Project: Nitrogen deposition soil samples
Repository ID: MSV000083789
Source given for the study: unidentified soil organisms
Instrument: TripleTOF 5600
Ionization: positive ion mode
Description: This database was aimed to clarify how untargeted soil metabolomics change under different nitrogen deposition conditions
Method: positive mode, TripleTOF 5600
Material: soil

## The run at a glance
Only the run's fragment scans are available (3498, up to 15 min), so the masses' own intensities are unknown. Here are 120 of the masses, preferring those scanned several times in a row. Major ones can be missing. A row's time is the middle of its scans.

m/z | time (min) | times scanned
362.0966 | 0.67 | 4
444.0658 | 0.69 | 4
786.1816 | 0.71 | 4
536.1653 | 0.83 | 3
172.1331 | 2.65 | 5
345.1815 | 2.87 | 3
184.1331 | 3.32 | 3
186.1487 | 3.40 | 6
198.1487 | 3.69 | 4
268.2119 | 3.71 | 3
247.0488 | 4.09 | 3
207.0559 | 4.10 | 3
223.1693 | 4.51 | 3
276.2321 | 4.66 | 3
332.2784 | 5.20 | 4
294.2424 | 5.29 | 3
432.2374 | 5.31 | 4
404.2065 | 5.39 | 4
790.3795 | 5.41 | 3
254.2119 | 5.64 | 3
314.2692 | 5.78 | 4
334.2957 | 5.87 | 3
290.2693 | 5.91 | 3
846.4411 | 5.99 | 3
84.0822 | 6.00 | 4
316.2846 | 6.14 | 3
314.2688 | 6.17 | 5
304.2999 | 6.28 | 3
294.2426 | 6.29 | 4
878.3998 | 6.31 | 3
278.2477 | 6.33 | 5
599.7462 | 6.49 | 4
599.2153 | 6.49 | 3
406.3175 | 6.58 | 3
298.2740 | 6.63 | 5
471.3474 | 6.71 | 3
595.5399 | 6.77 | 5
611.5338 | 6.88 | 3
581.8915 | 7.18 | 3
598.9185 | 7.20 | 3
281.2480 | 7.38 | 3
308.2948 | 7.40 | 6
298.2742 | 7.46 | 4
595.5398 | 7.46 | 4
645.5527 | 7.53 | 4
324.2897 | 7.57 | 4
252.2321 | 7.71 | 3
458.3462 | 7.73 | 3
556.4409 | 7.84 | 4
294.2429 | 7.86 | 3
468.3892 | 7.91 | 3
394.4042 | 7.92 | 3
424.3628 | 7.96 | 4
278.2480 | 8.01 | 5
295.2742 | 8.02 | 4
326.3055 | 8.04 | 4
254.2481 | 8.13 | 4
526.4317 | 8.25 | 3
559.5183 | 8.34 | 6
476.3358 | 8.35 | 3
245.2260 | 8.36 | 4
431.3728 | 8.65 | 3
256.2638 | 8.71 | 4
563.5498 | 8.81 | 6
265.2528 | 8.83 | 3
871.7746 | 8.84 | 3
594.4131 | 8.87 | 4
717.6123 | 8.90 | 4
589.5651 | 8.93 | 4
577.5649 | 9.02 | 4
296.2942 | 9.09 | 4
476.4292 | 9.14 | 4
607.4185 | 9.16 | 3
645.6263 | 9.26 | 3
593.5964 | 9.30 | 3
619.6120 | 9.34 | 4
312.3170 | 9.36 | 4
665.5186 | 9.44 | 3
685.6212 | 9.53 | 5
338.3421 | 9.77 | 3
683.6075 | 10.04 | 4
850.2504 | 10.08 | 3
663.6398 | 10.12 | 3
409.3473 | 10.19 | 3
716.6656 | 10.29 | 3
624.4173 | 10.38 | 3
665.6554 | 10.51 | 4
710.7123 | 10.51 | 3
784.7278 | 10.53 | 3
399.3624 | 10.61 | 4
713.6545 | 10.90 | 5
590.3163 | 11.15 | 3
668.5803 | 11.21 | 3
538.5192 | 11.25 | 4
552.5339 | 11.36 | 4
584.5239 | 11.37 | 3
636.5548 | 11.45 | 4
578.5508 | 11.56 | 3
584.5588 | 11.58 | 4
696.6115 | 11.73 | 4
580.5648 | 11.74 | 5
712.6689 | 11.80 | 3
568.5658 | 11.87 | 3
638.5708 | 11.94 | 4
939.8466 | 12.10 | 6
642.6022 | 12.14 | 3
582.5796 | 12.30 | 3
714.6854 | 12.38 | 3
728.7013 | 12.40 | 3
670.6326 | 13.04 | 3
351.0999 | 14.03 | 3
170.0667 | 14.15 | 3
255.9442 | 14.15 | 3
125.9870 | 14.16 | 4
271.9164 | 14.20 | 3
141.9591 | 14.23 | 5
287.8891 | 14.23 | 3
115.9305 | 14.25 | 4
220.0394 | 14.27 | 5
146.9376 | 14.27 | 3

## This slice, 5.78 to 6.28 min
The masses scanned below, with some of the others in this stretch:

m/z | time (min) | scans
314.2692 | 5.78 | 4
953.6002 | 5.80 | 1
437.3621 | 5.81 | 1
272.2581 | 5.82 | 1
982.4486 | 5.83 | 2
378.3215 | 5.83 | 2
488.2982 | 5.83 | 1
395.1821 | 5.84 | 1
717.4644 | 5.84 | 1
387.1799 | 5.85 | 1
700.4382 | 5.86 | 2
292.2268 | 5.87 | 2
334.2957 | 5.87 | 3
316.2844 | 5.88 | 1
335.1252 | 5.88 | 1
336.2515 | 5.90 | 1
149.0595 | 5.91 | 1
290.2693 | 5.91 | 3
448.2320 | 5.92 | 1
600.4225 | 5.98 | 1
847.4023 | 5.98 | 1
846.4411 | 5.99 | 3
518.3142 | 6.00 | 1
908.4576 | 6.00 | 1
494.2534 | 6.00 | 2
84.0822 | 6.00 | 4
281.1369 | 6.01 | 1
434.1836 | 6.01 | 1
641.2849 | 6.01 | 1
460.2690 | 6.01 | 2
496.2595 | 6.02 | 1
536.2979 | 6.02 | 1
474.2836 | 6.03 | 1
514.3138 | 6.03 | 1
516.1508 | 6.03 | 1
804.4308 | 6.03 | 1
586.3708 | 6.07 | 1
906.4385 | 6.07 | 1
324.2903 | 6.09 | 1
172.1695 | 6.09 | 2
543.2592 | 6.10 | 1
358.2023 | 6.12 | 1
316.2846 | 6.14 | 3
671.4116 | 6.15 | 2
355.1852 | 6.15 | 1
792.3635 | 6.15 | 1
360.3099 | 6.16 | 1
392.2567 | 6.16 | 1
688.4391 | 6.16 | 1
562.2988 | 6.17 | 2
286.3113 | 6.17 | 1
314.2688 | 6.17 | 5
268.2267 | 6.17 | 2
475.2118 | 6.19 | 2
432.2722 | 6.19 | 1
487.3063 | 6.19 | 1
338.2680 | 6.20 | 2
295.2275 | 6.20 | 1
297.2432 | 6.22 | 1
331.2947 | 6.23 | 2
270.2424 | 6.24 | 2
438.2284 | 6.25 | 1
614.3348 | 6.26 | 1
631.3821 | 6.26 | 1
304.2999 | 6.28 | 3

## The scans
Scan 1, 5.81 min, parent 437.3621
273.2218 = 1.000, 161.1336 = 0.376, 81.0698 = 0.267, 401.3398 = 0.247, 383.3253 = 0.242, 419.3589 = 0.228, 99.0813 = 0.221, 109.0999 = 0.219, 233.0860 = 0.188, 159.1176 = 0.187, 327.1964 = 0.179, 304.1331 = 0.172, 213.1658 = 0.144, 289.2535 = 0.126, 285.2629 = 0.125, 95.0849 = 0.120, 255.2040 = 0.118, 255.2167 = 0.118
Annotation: Ion C27H49O4+, likely [M+H]+ of C27H48O4; structure open.

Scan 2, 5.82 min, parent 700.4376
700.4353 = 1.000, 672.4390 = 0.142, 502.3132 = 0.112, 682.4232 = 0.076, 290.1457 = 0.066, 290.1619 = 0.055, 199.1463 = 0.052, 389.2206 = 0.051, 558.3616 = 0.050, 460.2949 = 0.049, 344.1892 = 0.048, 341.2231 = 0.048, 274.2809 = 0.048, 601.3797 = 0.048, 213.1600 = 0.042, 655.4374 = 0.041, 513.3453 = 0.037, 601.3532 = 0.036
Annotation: Mass differences fit H2O to 682.4232, CO to 672.4390. Tentative formulas, best first: C35H62N3O11+ 0.16.

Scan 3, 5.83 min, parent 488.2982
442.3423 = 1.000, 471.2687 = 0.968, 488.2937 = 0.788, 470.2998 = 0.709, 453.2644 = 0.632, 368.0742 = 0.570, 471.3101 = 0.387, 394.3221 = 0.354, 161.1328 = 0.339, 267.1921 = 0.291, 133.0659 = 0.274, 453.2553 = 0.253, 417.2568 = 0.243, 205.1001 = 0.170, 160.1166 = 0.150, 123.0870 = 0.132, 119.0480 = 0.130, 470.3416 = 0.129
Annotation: Mass differences fit NH3 to 471.2687. Low-mass fragments fit 161.1328 C12H17+.

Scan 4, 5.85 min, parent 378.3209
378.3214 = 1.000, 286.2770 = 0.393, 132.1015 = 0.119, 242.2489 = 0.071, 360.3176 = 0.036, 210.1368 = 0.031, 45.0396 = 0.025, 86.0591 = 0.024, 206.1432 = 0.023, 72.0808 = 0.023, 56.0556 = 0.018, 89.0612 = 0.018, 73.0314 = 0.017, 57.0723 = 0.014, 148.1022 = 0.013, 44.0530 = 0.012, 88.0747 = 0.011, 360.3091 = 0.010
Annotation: Composition C20H44NO5+; not identified further. A better scan would help confirm this.

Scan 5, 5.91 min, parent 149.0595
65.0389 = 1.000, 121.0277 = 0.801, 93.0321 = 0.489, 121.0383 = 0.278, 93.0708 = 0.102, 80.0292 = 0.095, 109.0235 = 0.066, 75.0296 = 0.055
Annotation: Composition C9H9O2+; not identified further. (p = 1.00).
Peak formulas, by exact mass: 65.0389 C5H5+ (C4H4O2 lost); 93.0321 C6H5O+ (C3H4O lost); 93.0708 C7H9+ (C2O2 lost); 121.0277 C7H5O2+ (C2H4 lost)

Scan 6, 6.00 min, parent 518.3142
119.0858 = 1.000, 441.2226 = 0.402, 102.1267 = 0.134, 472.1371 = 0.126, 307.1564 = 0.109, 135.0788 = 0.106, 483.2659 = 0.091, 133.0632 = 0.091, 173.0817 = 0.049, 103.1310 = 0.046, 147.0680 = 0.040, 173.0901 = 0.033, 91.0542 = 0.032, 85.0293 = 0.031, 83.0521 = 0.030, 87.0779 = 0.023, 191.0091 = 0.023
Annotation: Low-mass fragments fit 119.0858 C9H11+, 102.1267 C6H16N+.

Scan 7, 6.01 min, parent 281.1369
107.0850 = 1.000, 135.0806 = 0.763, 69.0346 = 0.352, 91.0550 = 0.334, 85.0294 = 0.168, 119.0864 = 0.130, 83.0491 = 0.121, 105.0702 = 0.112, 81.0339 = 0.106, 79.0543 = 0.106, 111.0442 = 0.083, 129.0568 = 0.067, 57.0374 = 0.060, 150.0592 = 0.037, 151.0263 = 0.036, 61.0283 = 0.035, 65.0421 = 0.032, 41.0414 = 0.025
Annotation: Composition C15H21O5+; not identified further. (p = 1.00).
Possible structures for C15H22O6 [M+H-H2O]+ (probability): Cc1ccc(C2OC(CO)C(O)C(C(O)CO)O2)cc1C 27%; Cc1ccc(C2OCC(O)C(C(O)C(O)CO)O2)cc1C 9%; Cc1ccc(C2OCC(O)C(C(O)C(O)CO)O2)c(C)c1 7%; other 57%
Peak formulas, by exact mass: 69.0346 C4H5O+; 79.0543 C6H7+; 81.0339 C5H5O+; 83.0491 C5H7O+ (C10H14O4 lost); 85.0294 C4H5O2+ (C11H16O3 lost); 91.0550 C7H7+ (C8H14O5 lost); 105.0702 C8H9+ (C7H12O5 lost); 107.0850 C8H11+ (C7H10O5 lost); 111.0442 C6H7O2+ (C9H14O3 lost); 119.0864 C9H11+ (C6H10O5 lost); 135.0806 C9H11O+ (C6H10O4 lost)

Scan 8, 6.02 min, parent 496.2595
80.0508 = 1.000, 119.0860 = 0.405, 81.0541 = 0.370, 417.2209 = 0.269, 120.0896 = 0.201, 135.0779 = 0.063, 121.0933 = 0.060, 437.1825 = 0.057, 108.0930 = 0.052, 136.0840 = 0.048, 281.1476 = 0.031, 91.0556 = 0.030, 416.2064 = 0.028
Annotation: Low-mass fragments fit 119.0860 C9H11+, 80.0508 C5H6N+.

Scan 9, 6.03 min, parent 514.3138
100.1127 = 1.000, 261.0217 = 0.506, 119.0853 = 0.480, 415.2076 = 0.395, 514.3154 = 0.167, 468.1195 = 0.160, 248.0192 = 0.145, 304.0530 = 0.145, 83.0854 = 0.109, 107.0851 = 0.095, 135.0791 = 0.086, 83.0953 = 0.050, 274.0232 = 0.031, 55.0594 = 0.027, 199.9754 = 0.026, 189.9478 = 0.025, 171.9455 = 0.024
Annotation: Tentative composition C30H44NO6+. (p = 0.81).
Peak formulas, by exact mass: 83.0854 C6H11+; 100.1127 C6H14N+; 107.0851 C8H11+; 119.0853 C9H11+; 135.0791 C9H11O+; 248.0192 C11H6NO6+; 415.2076 C24H31O6+ (C6H13N lost); 514.3154 C30H44NO6+ precursor

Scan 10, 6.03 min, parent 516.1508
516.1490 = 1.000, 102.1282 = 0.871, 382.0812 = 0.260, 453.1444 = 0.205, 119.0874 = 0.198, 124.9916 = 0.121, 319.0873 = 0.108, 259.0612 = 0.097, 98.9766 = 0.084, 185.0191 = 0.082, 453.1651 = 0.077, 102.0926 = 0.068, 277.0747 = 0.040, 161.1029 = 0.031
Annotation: Low-mass fragments fit 102.1282 C6H16N+, 102.0926 C5H12NO+.

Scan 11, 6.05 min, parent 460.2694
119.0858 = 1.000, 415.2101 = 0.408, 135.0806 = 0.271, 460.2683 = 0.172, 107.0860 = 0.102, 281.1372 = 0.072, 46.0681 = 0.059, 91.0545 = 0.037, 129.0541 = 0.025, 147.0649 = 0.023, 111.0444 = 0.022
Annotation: Mass differences fit C2H7N to 415.2101. Low-mass fragments fit 119.0858 C9H11+, 107.0860 C8H11+. Tentative formulas, best first: C26H38NO6+ 0.48.

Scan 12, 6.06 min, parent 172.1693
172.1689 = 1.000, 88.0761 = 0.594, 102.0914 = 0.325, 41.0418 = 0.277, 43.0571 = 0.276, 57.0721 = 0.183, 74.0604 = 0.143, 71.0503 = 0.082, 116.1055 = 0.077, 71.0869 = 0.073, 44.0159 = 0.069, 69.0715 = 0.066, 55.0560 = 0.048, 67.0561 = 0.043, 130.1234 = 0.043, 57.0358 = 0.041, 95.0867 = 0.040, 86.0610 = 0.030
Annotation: Ion C10H22NO+, likely [M+H]+ of C10H21NO; structure open. (p = 0.99).
Possible structures for C10H21NO [M+H]+ (probability): Decanamide, CCCCCCCCCC(N)=O 49%; other 51%
Peak formulas, by exact mass: 71.0503 C4H7O+ (C6H15N lost); 71.0869 C5H11+ (C5H11NO lost); 74.0604 C3H8NO+ (C7H14 lost); 86.0610 C4H8NO+ (C6H14 lost); 88.0761 C4H10NO+ (C6H12 lost); 95.0867 C7H11+; 102.0914 C5H12NO+ (C5H10 lost); 116.1055 C6H14NO+ (C4H8 lost); 130.1234 C7H16NO+ (C3H6 lost); 172.1689 C10H22NO+ precursor

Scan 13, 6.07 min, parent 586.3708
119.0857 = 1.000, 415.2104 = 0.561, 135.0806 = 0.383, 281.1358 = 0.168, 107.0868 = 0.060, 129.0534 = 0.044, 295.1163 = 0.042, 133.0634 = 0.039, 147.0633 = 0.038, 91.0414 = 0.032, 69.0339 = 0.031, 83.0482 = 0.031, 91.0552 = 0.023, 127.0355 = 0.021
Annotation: Low-mass fragments fit 119.0857 C9H11+, 107.0868 C8H11+. Tentative formulas, best first: C32H53NNaO7+ 0.12.

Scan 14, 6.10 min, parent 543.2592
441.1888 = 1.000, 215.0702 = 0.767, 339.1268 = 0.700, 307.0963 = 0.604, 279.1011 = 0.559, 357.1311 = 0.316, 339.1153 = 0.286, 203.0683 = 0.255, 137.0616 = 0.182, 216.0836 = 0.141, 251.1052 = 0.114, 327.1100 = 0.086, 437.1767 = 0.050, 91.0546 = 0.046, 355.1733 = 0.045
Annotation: Tentative composition C30H39O9+. A better scan would help confirm this. (p = 0.88).
Peak formulas, by exact mass: 91.0546 C7H7+; 203.0683 C12H11O3+; 215.0702 C13H11O3+; 251.1052 C17H15O2+; 279.1011 C18H15O3+; 307.0963 C19H15O4+; 327.1100 C15H19O8+; 355.1733 C18H27O7+ (C12H12O2 lost); 357.1311 C20H21O6+ (C10H18O3 lost); 437.1767 C22H29O9+ (C8H10 lost); 441.1888 C25H29O7+ (C5H10O2 lost)

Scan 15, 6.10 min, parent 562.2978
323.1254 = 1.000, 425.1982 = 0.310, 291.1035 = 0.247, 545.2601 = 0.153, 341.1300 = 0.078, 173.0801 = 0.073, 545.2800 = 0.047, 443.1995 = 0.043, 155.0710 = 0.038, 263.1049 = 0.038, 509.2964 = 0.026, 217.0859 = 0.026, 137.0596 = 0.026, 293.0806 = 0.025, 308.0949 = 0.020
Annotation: Tentative composition C30H44NO9+. Some main peaks are unassigned, so the spectrum may be mixed.

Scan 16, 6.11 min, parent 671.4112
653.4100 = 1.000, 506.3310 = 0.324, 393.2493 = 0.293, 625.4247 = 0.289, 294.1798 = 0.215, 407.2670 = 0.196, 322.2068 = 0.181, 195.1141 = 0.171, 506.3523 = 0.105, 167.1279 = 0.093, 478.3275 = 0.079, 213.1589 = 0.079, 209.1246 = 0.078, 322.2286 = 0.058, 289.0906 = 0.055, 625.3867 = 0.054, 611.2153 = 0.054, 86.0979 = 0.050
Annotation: Ion C35H55N6O7+, likely [M+H]+ of C35H54N6O7; structure open. (p = 0.72).
Peak formulas, by exact mass: 167.1279 C8H15N4+; 195.1141 C10H15N2O2+; 209.1246 C6H17N4O4+; 213.1589 C11H21N2O2+; 322.2068 C12H28N5O5+; 322.2286 C21H28N3+; 393.2493 C20H33N4O4+

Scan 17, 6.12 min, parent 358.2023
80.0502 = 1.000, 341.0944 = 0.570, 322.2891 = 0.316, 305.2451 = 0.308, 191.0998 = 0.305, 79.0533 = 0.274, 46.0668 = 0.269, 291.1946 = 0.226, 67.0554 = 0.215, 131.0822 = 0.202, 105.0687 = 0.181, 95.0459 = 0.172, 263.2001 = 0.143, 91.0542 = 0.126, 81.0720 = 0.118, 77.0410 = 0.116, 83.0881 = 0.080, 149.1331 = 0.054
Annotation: Tentative composition C21H28NO4+. A better scan would help confirm this. Some main peaks are unassigned, so the spectrum may be mixed.

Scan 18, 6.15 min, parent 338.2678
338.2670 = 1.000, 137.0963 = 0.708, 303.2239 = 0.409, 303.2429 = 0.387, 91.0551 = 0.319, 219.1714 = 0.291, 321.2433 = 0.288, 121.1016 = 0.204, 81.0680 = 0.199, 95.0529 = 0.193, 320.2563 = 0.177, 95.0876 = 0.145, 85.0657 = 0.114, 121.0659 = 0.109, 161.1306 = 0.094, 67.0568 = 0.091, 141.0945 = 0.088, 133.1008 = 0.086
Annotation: Composition C20H36NO3+; not identified further. (p = 0.97).
Peak formulas, by exact mass: 85.0657 C5H9O+; 91.0551 C7H7+; 121.0659 C8H9O+; 121.1016 C9H13+; 133.1008 C10H13+; 137.0963 C9H13O+; 320.2563 C20H34NO2+ (H2O lost); 321.2433 C20H33O3+ (NH3 lost); 338.2670 C20H36NO3+ precursor

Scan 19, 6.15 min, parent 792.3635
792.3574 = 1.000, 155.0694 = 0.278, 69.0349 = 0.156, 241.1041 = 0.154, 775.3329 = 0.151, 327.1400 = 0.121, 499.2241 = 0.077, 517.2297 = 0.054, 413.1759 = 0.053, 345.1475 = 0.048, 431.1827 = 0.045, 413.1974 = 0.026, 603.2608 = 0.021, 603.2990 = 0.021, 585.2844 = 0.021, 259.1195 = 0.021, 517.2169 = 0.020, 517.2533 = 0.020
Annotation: Tentative composition C36H58NO18+. (p = 0.82).
Peak formulas, by exact mass: 69.0349 C4H5O+; 155.0694 C8H11O3+; 327.1400 C23H19O2+; 345.1475 C23H21O3+; 413.1759 C27H25O4+; 413.1974 C24H29O6+; 517.2297 C24H37O12+; 603.2608 C28H43O14+ (C8H15NO4 lost); 603.2990 C29H47O13+ (C7H11NO5 lost); 775.3329 C36H55O18+ (NH3 lost); 792.3574 C36H58NO18+ precursor

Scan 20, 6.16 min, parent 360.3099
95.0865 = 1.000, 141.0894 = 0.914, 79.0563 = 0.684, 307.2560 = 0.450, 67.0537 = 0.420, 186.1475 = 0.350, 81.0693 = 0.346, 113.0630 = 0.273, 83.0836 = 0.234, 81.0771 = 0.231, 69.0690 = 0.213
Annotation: Tentative composition C20H42NO4+. A better scan would help confirm this.

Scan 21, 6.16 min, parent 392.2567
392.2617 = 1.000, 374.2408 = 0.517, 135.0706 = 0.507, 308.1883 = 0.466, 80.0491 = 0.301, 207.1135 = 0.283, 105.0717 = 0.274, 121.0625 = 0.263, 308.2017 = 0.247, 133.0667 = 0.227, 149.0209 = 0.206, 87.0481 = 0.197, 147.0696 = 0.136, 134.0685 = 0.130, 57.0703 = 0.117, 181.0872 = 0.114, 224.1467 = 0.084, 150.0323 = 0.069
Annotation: Low-mass fragments fit 57.0703 C4H9+.

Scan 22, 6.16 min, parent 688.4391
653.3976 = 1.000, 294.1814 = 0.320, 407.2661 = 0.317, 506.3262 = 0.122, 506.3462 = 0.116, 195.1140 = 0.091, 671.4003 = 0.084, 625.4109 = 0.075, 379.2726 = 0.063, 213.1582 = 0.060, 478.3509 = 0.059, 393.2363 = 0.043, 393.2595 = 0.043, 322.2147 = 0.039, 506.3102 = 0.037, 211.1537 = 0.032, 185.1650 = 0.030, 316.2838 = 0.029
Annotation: Appears at about the same time as scan 16, and the two masses fit one molecule, C35H54N6O7, as [M+H]+ there and [M+NH4]+ here. So this ion is probably C35H58N7O7+.
Peak formulas, by exact mass: 195.1140 C10H15N2O2+; 294.1814 C15H24N3O3+; 625.4109 C34H53N6O5+ (CH5NO2 lost); 653.3976 C35H53N6O6+ (H2O + NH3 lost)

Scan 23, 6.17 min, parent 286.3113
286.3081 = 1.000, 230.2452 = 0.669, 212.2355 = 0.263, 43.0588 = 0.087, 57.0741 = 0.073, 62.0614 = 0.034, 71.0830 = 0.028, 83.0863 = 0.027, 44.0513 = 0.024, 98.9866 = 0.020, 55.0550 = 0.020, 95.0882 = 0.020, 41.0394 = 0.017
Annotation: Tentative composition C18H40NO+. This spectrum alone may not be enough to confirm it.

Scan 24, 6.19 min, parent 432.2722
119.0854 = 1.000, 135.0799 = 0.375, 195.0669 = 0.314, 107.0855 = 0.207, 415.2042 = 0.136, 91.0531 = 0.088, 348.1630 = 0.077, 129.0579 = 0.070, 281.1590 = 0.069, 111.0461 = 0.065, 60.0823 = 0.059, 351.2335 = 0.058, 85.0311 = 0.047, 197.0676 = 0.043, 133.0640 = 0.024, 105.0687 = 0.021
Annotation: Low-mass fragments fit 119.0854 C9H11+, 107.0855 C8H11+, 60.0823 C3H10N+.

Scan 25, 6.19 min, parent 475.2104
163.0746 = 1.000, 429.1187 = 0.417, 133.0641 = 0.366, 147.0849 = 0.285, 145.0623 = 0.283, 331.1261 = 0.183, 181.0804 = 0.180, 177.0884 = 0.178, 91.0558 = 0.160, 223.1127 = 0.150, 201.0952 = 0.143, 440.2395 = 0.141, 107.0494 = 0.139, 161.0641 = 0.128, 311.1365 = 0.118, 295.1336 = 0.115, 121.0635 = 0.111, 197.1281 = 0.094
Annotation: Composition C29H31O6+; not identified further. Another ion of the same compound would help confirm this.

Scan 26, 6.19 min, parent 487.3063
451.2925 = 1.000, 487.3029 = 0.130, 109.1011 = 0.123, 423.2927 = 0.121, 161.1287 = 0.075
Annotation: Composition C29H43O6+; not identified further.

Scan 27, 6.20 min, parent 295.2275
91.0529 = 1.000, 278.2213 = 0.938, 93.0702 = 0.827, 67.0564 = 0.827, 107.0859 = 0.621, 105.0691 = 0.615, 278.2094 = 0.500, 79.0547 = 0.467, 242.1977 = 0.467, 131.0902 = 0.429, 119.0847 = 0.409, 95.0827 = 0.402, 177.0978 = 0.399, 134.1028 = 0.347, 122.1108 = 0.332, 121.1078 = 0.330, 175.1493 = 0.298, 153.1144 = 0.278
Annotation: Composition C18H31O3+; not identified further.

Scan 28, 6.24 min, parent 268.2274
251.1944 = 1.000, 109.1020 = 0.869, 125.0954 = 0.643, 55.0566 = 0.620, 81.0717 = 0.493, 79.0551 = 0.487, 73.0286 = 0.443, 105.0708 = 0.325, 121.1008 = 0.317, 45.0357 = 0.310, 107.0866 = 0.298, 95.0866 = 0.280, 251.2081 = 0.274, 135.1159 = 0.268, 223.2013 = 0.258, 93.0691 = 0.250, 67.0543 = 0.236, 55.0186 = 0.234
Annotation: Composition C16H30NO2+; not identified further. (p = 0.98).
Peak formulas, by exact mass: 55.0186 C3H3O+; 67.0543 C5H7+; 73.0286 C3H5O2+ (C13H25N lost); 79.0551 C6H7+ (C10H23NO2 lost); 93.0691 C7H9+ (C9H21NO2 lost); 95.0866 C7H11+ (C9H19NO2 lost); 105.0708 C8H9+; 107.0866 C8H11+ (C8H19NO2 lost); 109.1020 C8H13+ (C8H17NO2 lost); 121.1008 C9H13+ (C7H17NO2 lost); 125.0954 C8H13O+ (C8H17NO lost); 135.1159 C10H15+ (C6H15NO2 lost)

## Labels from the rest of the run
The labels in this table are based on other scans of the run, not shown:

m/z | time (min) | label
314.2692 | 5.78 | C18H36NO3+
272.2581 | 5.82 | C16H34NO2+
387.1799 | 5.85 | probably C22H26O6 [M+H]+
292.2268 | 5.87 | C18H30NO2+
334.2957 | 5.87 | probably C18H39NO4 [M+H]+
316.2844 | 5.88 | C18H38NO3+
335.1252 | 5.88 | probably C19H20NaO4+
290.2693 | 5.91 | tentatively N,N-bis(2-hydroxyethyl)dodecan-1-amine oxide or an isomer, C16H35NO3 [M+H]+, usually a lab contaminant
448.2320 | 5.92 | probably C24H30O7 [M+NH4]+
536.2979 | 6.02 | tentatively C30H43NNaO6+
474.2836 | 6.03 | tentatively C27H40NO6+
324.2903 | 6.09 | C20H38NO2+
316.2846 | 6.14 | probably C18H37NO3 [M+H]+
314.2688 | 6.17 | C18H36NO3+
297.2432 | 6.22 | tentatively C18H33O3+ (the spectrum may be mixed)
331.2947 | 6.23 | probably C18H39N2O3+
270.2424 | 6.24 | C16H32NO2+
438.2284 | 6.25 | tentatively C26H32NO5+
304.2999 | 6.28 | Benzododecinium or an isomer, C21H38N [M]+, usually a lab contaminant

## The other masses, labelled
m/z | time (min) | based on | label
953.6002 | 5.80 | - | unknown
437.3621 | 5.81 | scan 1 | probably C27H48O4 [M+H]+
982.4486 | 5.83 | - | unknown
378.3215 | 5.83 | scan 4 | probably C20H44NO5+
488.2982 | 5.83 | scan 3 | unknown
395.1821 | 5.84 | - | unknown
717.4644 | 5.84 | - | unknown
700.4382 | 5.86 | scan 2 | unknown
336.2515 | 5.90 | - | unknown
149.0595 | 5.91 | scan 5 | C9H9O2+
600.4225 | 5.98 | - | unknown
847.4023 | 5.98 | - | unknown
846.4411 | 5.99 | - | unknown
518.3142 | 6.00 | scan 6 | unknown
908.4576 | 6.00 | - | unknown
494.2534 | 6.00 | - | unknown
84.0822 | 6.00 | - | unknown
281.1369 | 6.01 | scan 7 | C15H21O5+
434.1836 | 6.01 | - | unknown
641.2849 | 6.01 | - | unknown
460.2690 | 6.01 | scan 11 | unknown
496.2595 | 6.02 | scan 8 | unknown
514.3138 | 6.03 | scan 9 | tentatively C30H44NO6+
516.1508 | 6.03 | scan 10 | unknown
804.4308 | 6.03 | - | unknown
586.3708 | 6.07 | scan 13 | unknown
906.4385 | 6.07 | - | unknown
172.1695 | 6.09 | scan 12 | probably C10H21NO [M+H]+
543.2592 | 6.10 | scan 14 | tentatively C30H39O9+
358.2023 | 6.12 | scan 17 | tentatively C21H28NO4+ (the spectrum may be mixed)
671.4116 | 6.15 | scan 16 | probably C35H54N6O7 [M+H]+
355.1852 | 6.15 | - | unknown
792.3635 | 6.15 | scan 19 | tentatively C36H58NO18+
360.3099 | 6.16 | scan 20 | tentatively C20H42NO4+
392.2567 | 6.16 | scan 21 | unknown
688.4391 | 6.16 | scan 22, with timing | probably [M+NH4]+ of the molecule that gives 671.4116 (C35H54N6O7)
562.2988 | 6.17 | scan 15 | tentatively C30H44NO9+ (the spectrum may be mixed)
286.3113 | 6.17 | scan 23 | tentatively C18H40NO+
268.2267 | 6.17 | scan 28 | C16H30NO2+
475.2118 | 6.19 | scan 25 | probably C29H31O6+
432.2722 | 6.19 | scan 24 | unknown
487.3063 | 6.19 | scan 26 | probably C29H43O6+
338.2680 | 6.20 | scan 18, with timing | C20H36NO3+, though it may just be [M+Na]+ of the molecule that gives 316.2846 (C18H37NO3)
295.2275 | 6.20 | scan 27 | probably C18H31O3+
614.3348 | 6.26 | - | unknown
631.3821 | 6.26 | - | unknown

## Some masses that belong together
- At 6.15 min, 2 masses probably come from one molecule, C35H54N6O7: 671.4116 [M+H]+ and 688.4391 [M+NH4]+.